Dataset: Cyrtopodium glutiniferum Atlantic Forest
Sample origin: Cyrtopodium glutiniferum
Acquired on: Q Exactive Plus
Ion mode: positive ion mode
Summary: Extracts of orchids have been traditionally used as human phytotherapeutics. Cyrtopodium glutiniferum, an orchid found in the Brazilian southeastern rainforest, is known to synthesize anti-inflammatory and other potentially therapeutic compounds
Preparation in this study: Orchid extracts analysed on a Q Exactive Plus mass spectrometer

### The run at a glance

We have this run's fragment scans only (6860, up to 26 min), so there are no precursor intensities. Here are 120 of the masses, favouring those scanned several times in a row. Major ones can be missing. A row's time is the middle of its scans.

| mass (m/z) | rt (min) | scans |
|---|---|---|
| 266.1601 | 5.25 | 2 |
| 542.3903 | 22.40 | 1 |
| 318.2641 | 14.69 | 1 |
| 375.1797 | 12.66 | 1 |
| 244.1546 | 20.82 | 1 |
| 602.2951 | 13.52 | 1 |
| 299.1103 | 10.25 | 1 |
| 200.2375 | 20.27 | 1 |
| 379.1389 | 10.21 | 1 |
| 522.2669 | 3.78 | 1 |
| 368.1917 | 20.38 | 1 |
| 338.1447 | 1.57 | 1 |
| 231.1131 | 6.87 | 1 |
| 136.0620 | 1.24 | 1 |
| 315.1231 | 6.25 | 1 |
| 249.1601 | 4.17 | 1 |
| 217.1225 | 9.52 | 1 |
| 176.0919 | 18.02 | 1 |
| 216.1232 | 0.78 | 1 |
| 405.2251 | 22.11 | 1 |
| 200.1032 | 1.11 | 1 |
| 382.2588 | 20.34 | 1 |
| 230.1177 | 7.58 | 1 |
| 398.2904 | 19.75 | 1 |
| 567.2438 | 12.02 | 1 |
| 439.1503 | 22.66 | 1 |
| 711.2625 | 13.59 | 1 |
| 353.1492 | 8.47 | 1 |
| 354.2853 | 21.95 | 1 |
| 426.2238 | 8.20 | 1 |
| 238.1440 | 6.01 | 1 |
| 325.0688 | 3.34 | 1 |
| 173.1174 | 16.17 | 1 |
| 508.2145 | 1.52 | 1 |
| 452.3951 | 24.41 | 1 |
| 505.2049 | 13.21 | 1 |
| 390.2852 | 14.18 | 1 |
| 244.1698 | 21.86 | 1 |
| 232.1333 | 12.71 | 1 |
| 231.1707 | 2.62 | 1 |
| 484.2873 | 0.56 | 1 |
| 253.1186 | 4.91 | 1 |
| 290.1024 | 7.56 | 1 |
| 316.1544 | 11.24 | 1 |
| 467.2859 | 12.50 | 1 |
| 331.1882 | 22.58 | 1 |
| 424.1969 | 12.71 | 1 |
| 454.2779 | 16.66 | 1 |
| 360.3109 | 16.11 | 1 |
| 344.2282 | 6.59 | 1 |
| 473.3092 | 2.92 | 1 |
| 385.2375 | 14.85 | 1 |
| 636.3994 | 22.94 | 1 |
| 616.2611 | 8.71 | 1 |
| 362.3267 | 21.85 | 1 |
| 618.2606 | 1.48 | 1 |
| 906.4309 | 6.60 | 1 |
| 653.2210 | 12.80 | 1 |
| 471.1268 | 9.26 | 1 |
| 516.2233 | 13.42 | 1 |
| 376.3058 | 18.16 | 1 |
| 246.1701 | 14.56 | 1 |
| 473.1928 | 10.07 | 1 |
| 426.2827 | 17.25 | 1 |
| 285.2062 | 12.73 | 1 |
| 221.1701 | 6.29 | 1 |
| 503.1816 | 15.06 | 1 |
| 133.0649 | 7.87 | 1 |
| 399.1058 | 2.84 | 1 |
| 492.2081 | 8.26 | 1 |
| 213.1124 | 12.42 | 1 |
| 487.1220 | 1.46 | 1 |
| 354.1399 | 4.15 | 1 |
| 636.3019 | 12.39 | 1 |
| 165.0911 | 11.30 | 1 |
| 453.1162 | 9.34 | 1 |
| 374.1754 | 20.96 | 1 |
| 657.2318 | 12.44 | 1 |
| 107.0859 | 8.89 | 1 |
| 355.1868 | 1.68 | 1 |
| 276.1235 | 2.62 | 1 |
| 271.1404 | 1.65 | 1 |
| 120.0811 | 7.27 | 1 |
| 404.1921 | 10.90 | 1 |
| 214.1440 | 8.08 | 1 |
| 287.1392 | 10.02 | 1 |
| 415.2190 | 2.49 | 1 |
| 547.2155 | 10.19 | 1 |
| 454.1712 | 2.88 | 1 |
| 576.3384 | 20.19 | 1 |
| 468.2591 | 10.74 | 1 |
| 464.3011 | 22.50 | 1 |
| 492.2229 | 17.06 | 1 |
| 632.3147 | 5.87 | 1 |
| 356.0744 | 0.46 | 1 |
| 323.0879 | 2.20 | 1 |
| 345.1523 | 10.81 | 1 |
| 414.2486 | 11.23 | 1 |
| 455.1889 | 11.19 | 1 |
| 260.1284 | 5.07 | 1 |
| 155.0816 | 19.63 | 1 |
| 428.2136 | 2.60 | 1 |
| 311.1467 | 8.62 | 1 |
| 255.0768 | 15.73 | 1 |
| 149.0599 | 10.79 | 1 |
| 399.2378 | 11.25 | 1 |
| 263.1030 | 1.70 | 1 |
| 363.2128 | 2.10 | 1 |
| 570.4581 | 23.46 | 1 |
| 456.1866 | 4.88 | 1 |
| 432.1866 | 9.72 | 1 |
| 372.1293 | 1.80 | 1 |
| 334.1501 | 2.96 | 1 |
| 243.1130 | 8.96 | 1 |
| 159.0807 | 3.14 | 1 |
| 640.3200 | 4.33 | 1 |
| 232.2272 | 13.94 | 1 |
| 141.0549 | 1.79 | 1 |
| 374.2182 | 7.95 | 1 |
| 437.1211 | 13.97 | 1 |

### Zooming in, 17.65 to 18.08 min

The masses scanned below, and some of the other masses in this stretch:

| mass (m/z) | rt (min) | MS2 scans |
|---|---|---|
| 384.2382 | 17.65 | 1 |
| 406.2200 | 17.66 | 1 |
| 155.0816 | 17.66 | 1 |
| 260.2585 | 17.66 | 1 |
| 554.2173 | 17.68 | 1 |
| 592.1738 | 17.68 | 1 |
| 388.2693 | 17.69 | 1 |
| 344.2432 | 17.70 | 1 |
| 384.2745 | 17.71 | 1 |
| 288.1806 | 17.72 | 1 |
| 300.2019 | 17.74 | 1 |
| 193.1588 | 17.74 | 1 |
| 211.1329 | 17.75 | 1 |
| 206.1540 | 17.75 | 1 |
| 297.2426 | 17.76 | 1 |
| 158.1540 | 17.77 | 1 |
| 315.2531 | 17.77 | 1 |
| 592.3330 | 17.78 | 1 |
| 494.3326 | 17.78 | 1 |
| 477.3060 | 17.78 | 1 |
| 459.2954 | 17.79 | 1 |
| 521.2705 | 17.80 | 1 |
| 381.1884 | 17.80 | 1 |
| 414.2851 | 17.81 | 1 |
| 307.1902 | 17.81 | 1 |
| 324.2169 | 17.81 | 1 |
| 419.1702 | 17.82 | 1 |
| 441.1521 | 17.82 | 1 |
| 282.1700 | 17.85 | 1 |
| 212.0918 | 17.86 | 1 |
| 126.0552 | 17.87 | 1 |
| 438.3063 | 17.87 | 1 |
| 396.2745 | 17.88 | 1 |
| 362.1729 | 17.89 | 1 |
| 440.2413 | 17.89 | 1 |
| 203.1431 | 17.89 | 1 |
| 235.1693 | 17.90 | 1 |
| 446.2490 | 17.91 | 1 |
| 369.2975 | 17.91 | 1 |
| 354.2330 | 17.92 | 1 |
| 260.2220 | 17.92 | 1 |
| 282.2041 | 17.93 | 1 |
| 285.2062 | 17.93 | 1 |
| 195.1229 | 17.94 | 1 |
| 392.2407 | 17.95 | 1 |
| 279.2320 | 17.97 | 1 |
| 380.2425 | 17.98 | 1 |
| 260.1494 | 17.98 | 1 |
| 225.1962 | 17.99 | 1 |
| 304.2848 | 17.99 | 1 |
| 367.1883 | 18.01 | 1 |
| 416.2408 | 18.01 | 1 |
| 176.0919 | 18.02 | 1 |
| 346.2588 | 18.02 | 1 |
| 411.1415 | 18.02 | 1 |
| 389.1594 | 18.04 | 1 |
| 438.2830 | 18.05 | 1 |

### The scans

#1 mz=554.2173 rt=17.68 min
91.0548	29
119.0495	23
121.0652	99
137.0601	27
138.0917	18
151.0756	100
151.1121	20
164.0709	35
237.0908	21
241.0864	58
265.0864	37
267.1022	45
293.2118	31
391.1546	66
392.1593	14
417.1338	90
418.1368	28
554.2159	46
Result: [M+H]+ of C33H31NO7; probably moupilonin, COc1cc(C2Oc3cc(OC)c4c(c3C2C(=O)NCCc2ccc(O)cc2)CCc2cc(O)ccc2-4)ccc1O or a near isomer. Likely class: 2-arylbenzofuran flavonoids.
Peaks: 91.0548: C7H7+; 119.0495: C8H7O+; 121.0652: C8H9O+; 137.0601: C8H9O2+; 138.0917: C8H12NO+; 151.0756: C9H11O2+; 151.1121: C10H15O+; 164.0709: C9H10NO2+; 241.0864: C15H13O3+; 265.0864: C17H13O3+; 267.1022: C17H15O3+; 391.1546: C24H23O5+; 417.1338: C25H21O6+; 554.2159: C33H32NO7+ (precursor)
Structure candidates for C33H31NO7 [M+H]+, most likely first: moupilonin, COc1cc(C2Oc3cc(OC)c4c(c3C2C(=O)NCCc2ccc(O)cc2)CCc2cc(O)ccc2-4)ccc1O, p=42%; not listed, p=58%

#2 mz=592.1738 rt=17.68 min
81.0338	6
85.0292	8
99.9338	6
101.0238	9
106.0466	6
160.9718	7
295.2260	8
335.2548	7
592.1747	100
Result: Appears at about the same time as scan 1, and the two masses fit one molecule, C33H31NO7, as [M+H]+ there and [M+K]+ here. [M+K]+ of C33H31NO7; probably moupilonin, COc1cc(C2Oc3cc(OC)c4c(c3C2C(=O)NCCc2ccc(O)cc2)CCc2cc(O)ccc2-4)ccc1O or a near isomer. This ion alone may not settle the call.
Peaks: 81.0338: C5H5O+; 85.0292: C4H5O2+; 101.0238: C4H5O3+; 160.9718: C4HO7+; 592.1747: C33H31KNO7+ (precursor)

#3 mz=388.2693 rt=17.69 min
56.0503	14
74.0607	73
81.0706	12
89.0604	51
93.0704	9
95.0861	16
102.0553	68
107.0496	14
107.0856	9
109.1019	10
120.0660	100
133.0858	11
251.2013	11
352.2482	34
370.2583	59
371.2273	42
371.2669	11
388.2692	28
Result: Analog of 3-hydroxytetradecanoyl homoserine (CCCCCCCCCCCC(O)CC(=O)NC(CCO)C(=O)O); mass difference +42.0106, +C2H2O. Formula C20H37NO6, [M+H]+. The scaffold is a hypothesis.
Peaks: 56.0503: C3H6N+; 74.0607: C3H8NO+; 81.0706: C6H9+; 93.0704: C7H9+; 95.0861: C7H11+; 102.0553: C4H8NO2+; 107.0856: C8H11+; 109.1019: C8H13+; 120.0660: C4H10NO3+; 251.2013: C16H27O2+; 388.2692: C20H38NO6+ (precursor)

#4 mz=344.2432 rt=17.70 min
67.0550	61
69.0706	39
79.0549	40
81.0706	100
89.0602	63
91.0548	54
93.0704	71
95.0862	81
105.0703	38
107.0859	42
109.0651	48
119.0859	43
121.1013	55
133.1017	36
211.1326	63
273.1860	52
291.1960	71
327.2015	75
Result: Composition C18H34NO5+; not identified further.
Peaks: 67.0550: C5H7+; 69.0706: C5H9+; 79.0549: C6H7+; 81.0706: C6H9+; 91.0548: C7H7+; 93.0704: C7H9+; 95.0862: C7H11+; 105.0703: C8H9+; 107.0859: C8H11+; 109.0651: C7H9O+; 119.0859: C9H11+; 121.1013: C9H13+; 133.1017: C10H13+; 273.1860: C18H25O2+; 291.1960: C18H27O3+ (2 H2O + NH3 lost)

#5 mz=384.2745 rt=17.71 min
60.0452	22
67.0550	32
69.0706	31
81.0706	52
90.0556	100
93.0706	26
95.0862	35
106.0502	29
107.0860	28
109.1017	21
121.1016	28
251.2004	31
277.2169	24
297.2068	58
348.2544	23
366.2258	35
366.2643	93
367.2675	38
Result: Ion C21H38NO5+, likely [M+H]+ of C21H37NO5; structure open.
Peaks: 60.0452: C2H6NO+; 67.0550: C5H7+; 69.0706: C5H9+; 81.0706: C6H9+; 90.0556: C3H8NO2+; 93.0706: C7H9+; 95.0862: C7H11+; 106.0502: C3H8NO3+; 107.0860: C8H11+; 109.1017: C8H13+; 121.1016: C9H13+; 277.2169: C18H29O2+; 297.2068: C17H29O4+ (C4H9NO lost); 348.2544: C21H34NO3+ (2 H2O lost); 366.2643: C21H36NO4+ (H2O lost)

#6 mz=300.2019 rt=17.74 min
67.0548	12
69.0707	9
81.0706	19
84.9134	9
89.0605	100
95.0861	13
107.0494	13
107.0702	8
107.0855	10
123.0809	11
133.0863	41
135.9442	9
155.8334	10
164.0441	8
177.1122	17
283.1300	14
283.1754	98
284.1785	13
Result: C12H26O7, seen as [M+NH4]+; assigned to Hexaethylene glycol, OCCOCCOCCOCCOCCOCCO.
Peaks: 67.0548: C5H7+; 69.0707: C5H9+; 81.0706: C6H9+; 89.0605: C4H9O2+ (*CCOCCO); 95.0861: C7H11+; 107.0494: C7H7O+; 107.0702: C4H11O3+ (*OCCOCCO); 107.0855: C8H11+; 123.0809: C8H11O+; 133.0863: C6H13O3+ (*CCOCCOCCO); 283.1754: C12H27O7+ (NH3 lost)
Structure candidates for C12H26O7 [M+NH4]+, most likely first: Hexaethylene glycol, OCCOCCOCCOCCOCCOCCO, p=93%; not listed, p=7%

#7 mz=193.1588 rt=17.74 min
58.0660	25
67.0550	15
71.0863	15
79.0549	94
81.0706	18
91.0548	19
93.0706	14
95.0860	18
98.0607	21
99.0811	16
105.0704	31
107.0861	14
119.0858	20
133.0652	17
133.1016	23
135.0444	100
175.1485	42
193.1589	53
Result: Composition C13H21O+; not identified further.
Peaks: 67.0550: C5H7+; 71.0863: C5H11+; 79.0549: C6H7+; 81.0706: C6H9+; 91.0548: C7H7+; 93.0706: C7H9+; 95.0860: C7H11+ (C6H10O lost); 99.0811: C6H11O+ (C7H10 lost); 105.0704: C8H9+ (C5H12O lost); 107.0861: C8H11+ (C5H10O lost); 119.0858: C9H11+ (C4H10O lost); 133.1016: C10H13+ (C3H8O lost); 175.1485: C13H19+ (H2O lost); 193.1589: C13H21O+ (precursor)

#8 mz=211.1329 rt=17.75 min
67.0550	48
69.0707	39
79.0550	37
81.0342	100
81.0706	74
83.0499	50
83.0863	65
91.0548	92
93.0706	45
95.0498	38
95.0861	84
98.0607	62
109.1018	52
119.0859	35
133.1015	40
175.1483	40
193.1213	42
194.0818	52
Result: Composition C12H19O3+; not identified further.
Peaks: 67.0550: C5H7+; 69.0707: C5H9+; 79.0550: C6H7+; 81.0342: C5H5O+; 81.0706: C6H9+; 83.0499: C5H7O+; 83.0863: C6H11+; 91.0548: C7H7+; 93.0706: C7H9+; 95.0498: C6H7O+; 95.0861: C7H11+; 109.1018: C8H13+; 119.0859: C9H11+ (C3H8O3 lost); 133.1015: C10H13+ (C2H6O3 lost)

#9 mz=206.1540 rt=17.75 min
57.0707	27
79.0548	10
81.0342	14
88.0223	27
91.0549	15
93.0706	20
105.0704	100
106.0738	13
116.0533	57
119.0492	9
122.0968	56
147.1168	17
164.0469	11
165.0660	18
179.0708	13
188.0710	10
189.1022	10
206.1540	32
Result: Ion C13H20NO+, likely [M+H]+ of C13H19NO; structure open.
Peaks: 57.0707: C4H9+; 79.0548: C6H7+; 81.0342: C5H5O+; 91.0549: C7H7+; 93.0706: C7H9+; 105.0704: C8H9+; 119.0492: C8H7O+ (C5H13N lost); 122.0968: C8H12N+ (C5H8O lost); 147.1168: C11H15+ (C2H5NO lost); 206.1540: C13H20NO+ (precursor)

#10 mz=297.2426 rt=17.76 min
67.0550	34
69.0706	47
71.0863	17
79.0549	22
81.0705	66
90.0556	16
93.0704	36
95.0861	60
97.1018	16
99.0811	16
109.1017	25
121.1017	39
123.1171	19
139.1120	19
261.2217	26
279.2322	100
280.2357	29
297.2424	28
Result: Composition C18H33O3+; not identified further. Likely class: Fatty Acyls.
Peaks: 67.0550: C5H7+; 69.0706: C5H9+; 71.0863: C5H11+; 79.0549: C6H7+; 81.0705: C6H9+; 93.0704: C7H9+; 95.0861: C7H11+; 97.1018: C7H13+; 99.0811: C6H11O+; 109.1017: C8H13+; 121.1017: C9H13+; 123.1171: C9H15+; 139.1120: C9H15O+; 261.2217: C18H29O+ (2 H2O lost); 279.2322: C18H31O2+ (H2O lost); 297.2424: C18H33O3+ (precursor)

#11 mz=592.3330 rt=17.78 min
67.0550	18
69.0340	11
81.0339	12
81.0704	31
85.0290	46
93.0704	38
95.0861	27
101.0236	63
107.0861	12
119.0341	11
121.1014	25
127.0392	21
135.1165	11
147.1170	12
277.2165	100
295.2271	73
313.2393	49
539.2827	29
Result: Ion C28H50NO12+, likely [M+NH4]+ of C28H46O12; structure open.
Peaks: 67.0550: C5H7+; 69.0340: C4H5O+; 81.0339: C5H5O+; 81.0704: C6H9+; 85.0290: C4H5O2+; 93.0704: C7H9+; 95.0861: C7H11+; 101.0236: C4H5O3+; 107.0861: C8H11+; 119.0341: C4H7O4+; 121.1014: C9H13+; 127.0392: C6H7O3+; 135.1165: C10H15+; 147.1170: C11H15+; 277.2165: C18H29O2+; 295.2271: C18H31O3+; 313.2393: C18H33O4+

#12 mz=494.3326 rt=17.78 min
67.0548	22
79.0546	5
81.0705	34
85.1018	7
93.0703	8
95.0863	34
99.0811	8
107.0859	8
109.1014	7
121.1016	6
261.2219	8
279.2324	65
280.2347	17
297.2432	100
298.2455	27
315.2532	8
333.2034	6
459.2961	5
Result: Ion C24H48NO9+, likely [M+NH4]+ of C24H44O9; structure open.
Peaks: 67.0548: C5H7+; 79.0546: C6H7+; 81.0705: C6H9+; 85.1018: C6H13+; 93.0703: C7H9+; 95.0863: C7H11+; 99.0811: C6H11O+; 107.0859: C8H11+; 109.1014: C8H13+; 121.1016: C9H13+; 261.2219: C18H29O+; 297.2432: C18H33O3+; 459.2961: C24H43O8+ (H2O + NH3 lost)

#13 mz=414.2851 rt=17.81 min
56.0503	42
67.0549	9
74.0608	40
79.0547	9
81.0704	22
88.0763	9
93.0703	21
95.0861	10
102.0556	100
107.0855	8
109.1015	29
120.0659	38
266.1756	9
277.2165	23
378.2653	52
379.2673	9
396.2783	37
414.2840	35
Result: Ion C22H40NO6+, likely [M+H]+ of C22H39NO6; structure open.
Peaks: 56.0503: C3H6N+; 67.0549: C5H7+; 74.0608: C3H8NO+; 79.0547: C6H7+; 81.0704: C6H9+; 88.0763: C4H10NO+; 93.0703: C7H9+; 95.0861: C7H11+; 102.0556: C4H8NO2+; 107.0855: C8H11+; 109.1015: C8H13+; 120.0659: C4H10NO3+; 266.1756: C15H24NO3+; 277.2165: C18H29O2+; 378.2653: C22H36NO4+ (2 H2O lost); 414.2840: C22H40NO6+ (precursor)

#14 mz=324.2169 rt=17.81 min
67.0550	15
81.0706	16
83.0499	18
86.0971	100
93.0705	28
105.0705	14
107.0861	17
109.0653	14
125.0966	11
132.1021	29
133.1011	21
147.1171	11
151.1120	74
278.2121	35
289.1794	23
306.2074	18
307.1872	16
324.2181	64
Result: Composition C18H30NO4+; not identified further. Likely class: Carboxylic acids and derivatives.
Peaks: 67.0550: C5H7+; 81.0706: C6H9+; 83.0499: C5H7O+; 86.0971: C5H12N+; 93.0705: C7H9+; 105.0705: C8H9+; 107.0861: C8H11+; 109.0653: C7H9O+; 125.0966: C8H13O+; 132.1021: C6H14NO2+; 133.1011: C10H13+; 147.1171: C11H15+; 151.1120: C10H15O+; 278.2121: C17H28NO2+ (CH2O2 lost); 306.2074: C18H28NO3+ (H2O lost); 324.2181: C18H30NO4+ (precursor)

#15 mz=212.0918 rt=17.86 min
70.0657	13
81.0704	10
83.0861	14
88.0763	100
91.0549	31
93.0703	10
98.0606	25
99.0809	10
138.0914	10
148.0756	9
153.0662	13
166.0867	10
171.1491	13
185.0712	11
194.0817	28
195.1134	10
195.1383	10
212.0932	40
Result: Composition C10H14NO4+; not identified further.
Peaks: 70.0657: C4H8N+; 81.0704: C6H9+; 83.0861: C6H11+; 88.0763: C4H10NO+; 91.0549: C7H7+; 93.0703: C7H9+; 98.0606: C5H8NO+; 99.0809: C6H11O+; 138.0914: C8H12NO+ (C2H2O3 lost); 148.0756: C9H10NO+ (CH2O2 + H2O lost); 166.0867: C9H12NO2+ (CH2O2 lost); 194.0817: C10H12NO3+ (H2O lost); 212.0932: C10H14NO4+ (precursor)

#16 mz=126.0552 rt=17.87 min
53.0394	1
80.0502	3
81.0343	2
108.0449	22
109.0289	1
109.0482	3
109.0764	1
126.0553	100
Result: Composition C6H8NO2+; not identified further.
Peaks: 80.0502: C5H6N+ (CH2O2 lost); 81.0343: C5H5O+ (CH3NO lost); 108.0449: C6H6NO+ (H2O lost); 109.0289: C6H5O2+ (NH3 lost); 126.0553: C6H8NO2+ (precursor)

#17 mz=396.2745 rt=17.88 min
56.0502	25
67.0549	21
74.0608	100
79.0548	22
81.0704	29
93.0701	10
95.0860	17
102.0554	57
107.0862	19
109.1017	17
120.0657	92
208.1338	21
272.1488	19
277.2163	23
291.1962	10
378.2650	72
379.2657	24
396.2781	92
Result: Ion C22H38NO5+, likely [M+H]+ of C22H37NO5; structure open.
Peaks: 56.0502: C3H6N+; 67.0549: C5H7+; 74.0608: C3H8NO+; 79.0548: C6H7+; 81.0704: C6H9+; 93.0701: C7H9+; 95.0860: C7H11+; 102.0554: C4H8NO2+; 107.0862: C8H11+; 109.1017: C8H13+; 120.0657: C4H10NO3+; 208.1338: C12H18NO2+; 291.1962: C18H27O3+; 378.2650: C22H36NO4+ (H2O lost); 396.2781: C22H38NO5+ (precursor)

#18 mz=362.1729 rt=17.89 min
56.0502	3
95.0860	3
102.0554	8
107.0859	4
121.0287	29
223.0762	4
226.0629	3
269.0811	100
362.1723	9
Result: Composition C18H29KNO4+; not identified further. This ion alone may not settle the call. Some main peaks are unassigned, so the spectrum may be mixed.

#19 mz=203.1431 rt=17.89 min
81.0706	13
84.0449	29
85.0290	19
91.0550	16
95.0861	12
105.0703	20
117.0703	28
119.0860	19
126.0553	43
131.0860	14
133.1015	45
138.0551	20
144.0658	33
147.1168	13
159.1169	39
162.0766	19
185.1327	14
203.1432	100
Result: Composition C14H19O+; not identified further.
Peaks: 81.0706: C6H9+; 91.0550: C7H7+; 95.0861: C7H11+; 105.0703: C8H9+ (C6H10O lost); 117.0703: C9H9+ (C5H10O lost); 119.0860: C9H11+ (C5H8O lost); 131.0860: C10H11+ (C4H8O lost); 133.1015: C10H13+ (C4H6O lost); 147.1168: C11H15+ (C3H4O lost); 159.1169: C12H15+ (C2H4O lost); 185.1327: C14H17+ (H2O lost); 203.1432: C14H19O+ (precursor)

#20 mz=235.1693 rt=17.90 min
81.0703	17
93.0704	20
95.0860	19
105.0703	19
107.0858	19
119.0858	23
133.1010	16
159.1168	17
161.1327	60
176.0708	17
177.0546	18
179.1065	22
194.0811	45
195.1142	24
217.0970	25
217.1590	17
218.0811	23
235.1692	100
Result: Composition C15H23O2+; not identified further.
Peaks: 81.0703: C6H9+; 93.0704: C7H9+; 95.0860: C7H11+; 105.0703: C8H9+; 107.0858: C8H11+; 119.0858: C9H11+; 133.1010: C10H13+; 159.1168: C12H15+ (C3H8O2 lost); 161.1327: C12H17+ (C3H6O2 lost); 179.1065: C11H15O2+ (C4H8 lost); 217.1590: C15H21O+ (H2O lost); 235.1692: C15H23O2+ (precursor)

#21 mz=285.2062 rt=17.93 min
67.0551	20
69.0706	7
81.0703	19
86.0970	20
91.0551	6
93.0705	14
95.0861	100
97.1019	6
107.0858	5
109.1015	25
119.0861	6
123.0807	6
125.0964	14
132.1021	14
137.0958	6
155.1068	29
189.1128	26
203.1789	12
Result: Low-mass fragments fit 125.0964 C8H13O+, 123.0807 C8H11O+, 109.1015 C8H13+, 107.0858 C8H11+, 97.1019 C7H13+, 95.0861 C7H11+, 93.0705 C7H9+, 86.0970 C5H12N+, 81.0703 C6H9+, 69.0706 C5H9+. Commonly read as 86.0970 (leucine or isoleucine immonium), though other structures fit. No confident formula. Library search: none.

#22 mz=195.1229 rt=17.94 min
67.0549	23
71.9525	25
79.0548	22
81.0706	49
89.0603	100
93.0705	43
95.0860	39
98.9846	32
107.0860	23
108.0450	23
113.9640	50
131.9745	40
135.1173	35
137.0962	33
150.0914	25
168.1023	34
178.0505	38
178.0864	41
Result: Ion formula probably C8H19O5+.

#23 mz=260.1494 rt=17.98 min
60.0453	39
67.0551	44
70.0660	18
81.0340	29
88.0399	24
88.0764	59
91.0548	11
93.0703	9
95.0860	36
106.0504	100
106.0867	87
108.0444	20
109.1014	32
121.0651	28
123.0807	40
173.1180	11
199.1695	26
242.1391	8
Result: Ion C12H22NO5+, likely [M+H]+ of C12H21NO5; structure open.
Peaks: 60.0453: C2H6NO+; 67.0551: C5H7+; 70.0660: C4H8N+; 81.0340: C5H5O+; 88.0399: C3H6NO2+; 88.0764: C4H10NO+; 91.0548: C7H7+; 93.0703: C7H9+; 95.0860: C7H11+; 106.0504: C3H8NO3+; 106.0867: C4H12NO2+; 108.0444: C6H6NO+; 109.1014: C8H13+; 121.0651: C8H9O+; 123.0807: C8H11O+; 173.1180: C9H17O3+ (C3H5NO2 lost); 242.1391: C12H20NO4+ (H2O lost)

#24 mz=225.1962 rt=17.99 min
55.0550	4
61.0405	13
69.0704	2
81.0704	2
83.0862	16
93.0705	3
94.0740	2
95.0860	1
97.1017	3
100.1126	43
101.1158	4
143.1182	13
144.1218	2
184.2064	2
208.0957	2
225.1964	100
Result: C13H24N2O, seen as [M+H]+; assigned to Dicyclohexylurea, O=C(NC1CCCCC1)NC1CCCCC1. Likely class: Organic carbonic acids and derivatives.
Peaks: 55.0550: C4H7+; 69.0704: C5H9+; 81.0704: C6H9+; 83.0862: C6H11+ (*C1CCCCC1); 93.0705: C7H9+; 97.1017: C7H13+; 100.1126: C6H14N+ (*NC1CCCCC1); 143.1182: C7H15N2O+ (*NC(=O)NC1CCCCC1); 225.1964: C13H25N2O+ (precursor)
Structure candidates for C13H24N2O [M+H]+, most likely first: Dicyclohexylurea, O=C(NC1CCCCC1)NC1CCCCC1, p=97%; not listed, p=3%

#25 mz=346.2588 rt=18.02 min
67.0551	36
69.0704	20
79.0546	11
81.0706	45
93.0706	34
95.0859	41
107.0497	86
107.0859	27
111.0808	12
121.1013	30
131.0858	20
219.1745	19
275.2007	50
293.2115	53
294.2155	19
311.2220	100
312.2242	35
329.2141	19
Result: Ion C18H36NO5+, likely [M+NH4]+ of C18H32O5; structure open.
Peaks: 67.0551: C5H7+; 69.0704: C5H9+; 79.0546: C6H7+; 81.0706: C6H9+; 93.0706: C7H9+; 95.0859: C7H11+; 107.0497: C7H7O+; 107.0859: C8H11+; 111.0808: C7H11O+; 121.1013: C9H13+; 131.0858: C10H11+; 219.1745: C15H23O+; 293.2115: C18H29O3+ (2 H2O + NH3 lost)

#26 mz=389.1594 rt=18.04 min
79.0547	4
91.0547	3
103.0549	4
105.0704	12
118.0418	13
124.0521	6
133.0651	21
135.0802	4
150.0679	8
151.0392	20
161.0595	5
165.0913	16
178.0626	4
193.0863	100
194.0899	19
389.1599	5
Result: Composition C21H25O7+; not identified further.
Peaks: 105.0704: C8H9+; 118.0418: C8H6O+•; 133.0651: C9H9O+; 135.0802: C9H11O+; 151.0392: C8H7O3+; 161.0595: C10H9O2+; 165.0913: C10H13O2+; 193.0863: C11H13O3+; 389.1599: C21H25O7+ (precursor)

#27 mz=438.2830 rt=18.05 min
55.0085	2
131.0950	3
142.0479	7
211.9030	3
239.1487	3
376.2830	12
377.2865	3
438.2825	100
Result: Ion formula probably C22H41NNaO6+.
Peaks: 142.0479: C4H9NNaO3+; 376.2830: C21H39NNaO3+ (CH2O3 lost); 438.2825: C22H41NNaO6+ (precursor)

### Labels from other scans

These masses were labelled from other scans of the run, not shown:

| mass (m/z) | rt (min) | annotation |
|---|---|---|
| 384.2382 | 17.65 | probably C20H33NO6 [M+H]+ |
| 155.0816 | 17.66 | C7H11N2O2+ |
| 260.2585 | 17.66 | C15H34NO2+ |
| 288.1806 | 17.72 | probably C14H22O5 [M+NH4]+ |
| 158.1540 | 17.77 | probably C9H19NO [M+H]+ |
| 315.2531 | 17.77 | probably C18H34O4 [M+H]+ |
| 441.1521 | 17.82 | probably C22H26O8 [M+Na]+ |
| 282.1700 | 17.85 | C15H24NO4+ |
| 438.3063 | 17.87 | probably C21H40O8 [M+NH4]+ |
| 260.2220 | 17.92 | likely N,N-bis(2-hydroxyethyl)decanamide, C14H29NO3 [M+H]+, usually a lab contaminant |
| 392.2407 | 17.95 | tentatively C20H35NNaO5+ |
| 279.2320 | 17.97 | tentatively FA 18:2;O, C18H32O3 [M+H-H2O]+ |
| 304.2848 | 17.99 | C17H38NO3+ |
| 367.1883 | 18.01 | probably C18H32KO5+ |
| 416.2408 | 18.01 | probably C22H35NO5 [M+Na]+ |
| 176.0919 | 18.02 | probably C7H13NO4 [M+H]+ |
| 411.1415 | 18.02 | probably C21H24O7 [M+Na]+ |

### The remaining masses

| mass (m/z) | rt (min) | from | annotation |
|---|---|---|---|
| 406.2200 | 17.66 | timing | probably [M+Na]+ of the molecule that gives 384.2382 (C20H33NO6) |
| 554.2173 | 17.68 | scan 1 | likely moupilonin or an isomer, C33H31NO7 [M+H]+ |
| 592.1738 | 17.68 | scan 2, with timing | probably [M+K]+ of the molecule that gives 554.2173 (likely moupilonin or an isomer) |
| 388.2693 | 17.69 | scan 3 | probably C20H37NO6 [M+H]+ |
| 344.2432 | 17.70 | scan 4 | C18H34NO5+ |
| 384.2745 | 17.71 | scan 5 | probably C21H37NO5 [M+H]+ |
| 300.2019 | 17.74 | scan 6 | Hexaethylene glycol, C12H26O7 [M+NH4]+, usually a lab contaminant |
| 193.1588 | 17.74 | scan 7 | C13H21O+ |
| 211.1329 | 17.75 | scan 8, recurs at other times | C12H19O3+ (perhaps background, or a peak's tail) |
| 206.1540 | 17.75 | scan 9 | probably C13H19NO [M+H]+ |
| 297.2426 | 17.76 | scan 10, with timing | probably [M+H-H2O]+ of the molecule that gives 315.2531 (C18H34O4) |
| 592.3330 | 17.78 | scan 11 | probably C28H46O12 [M+NH4]+ |
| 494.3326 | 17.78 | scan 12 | probably C24H44O9 [M+NH4]+ |
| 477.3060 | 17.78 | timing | probably [M+H]+ of the molecule that gives 494.3326 (C24H44O9) |
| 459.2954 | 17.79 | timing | probably [M+H-H2O]+ of the molecule that gives 494.3326 (C24H44O9) |
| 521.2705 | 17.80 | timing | probably [M+2Na-H]+ of the molecule that gives 494.3326 (C24H44O9) |
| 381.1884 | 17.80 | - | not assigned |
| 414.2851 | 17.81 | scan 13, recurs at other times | probably C22H39NO6 [M+H]+ (perhaps background, or a peak's tail) |
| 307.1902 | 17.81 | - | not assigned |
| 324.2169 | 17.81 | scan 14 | C18H30NO4+ |
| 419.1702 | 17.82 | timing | probably [M+H]+ of the molecule that gives 441.1521 (C22H26O8) |
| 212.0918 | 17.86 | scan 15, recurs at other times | C10H14NO4+ (perhaps background, or a peak's tail) |
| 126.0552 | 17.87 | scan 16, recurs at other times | C6H8NO2+ (perhaps background, or a peak's tail) |
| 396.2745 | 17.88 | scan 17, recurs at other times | probably C22H37NO5 [M+H]+ (perhaps background, or a peak's tail) |
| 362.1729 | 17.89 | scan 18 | probably C18H29KNO4+ (the spectrum may be mixed) |
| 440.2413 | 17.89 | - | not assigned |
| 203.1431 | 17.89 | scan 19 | C14H19O+ |
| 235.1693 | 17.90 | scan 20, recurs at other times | C15H23O2+ (perhaps background, or a peak's tail) |
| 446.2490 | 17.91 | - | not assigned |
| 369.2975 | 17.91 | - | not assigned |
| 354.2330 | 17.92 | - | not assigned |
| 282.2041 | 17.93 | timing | probably [M+Na]+ of the molecule that gives 260.2220 (likely N,N-bis(2-hydroxyethyl)decanamide), usually a lab contaminant |
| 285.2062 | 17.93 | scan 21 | not assigned |
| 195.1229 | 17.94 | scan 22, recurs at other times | tentatively C8H19O5+ (perhaps background, or a peak's tail) |
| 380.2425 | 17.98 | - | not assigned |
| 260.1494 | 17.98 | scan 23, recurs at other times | probably C12H21NO5 [M+H]+ (perhaps background, or a peak's tail) |
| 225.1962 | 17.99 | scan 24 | Dicyclohexylurea, C13H24N2O [M+H]+, usually a lab contaminant |
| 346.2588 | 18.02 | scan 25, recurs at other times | probably C18H32O5 [M+NH4]+ (perhaps background, or a peak's tail) |
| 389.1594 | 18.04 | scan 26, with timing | probably [M+H]+ of the molecule that gives 411.1415 (C21H24O7) |
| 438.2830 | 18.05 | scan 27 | tentatively C22H41NNaO6+ |

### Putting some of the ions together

- At 17.65 min, 2 masses probably come from one molecule, C20H33NO6: 384.2382 [M+H]+ and 406.2200 [M+Na]+.
- At 17.68 min, 2 masses probably come from one molecule, likely moupilonin or an isomer (C33H31NO7): 554.2173 [M+H]+ and 592.1738 [M+K]+.
- At 17.77 min, 2 masses probably come from one molecule, C18H34O4: 315.2531 [M+H]+ and 297.2426 [M+H-H2O]+.
- At 17.78 min, 4 masses probably come from one molecule, C24H44O9: 494.3326 [M+NH4]+, 477.3060 [M+H]+, 459.2954 [M+H-H2O]+ and 521.2705 [M+2Na-H]+.
- At 17.82 min, 2 masses probably come from one molecule, C22H26O8: 441.1521 [M+Na]+ and 419.1702 [M+H]+.
- At 17.92 min, 2 masses probably come from one molecule, likely N,N-bis(2-hydroxyethyl)decanamide (C14H29NO3), usually a lab contaminant: 260.2220 [M+H]+ and 282.2041 [M+Na]+.
- At 18.02 min, 2 masses probably come from one molecule, C21H24O7: 411.1415 [M+Na]+ and 389.1594 [M+H]+.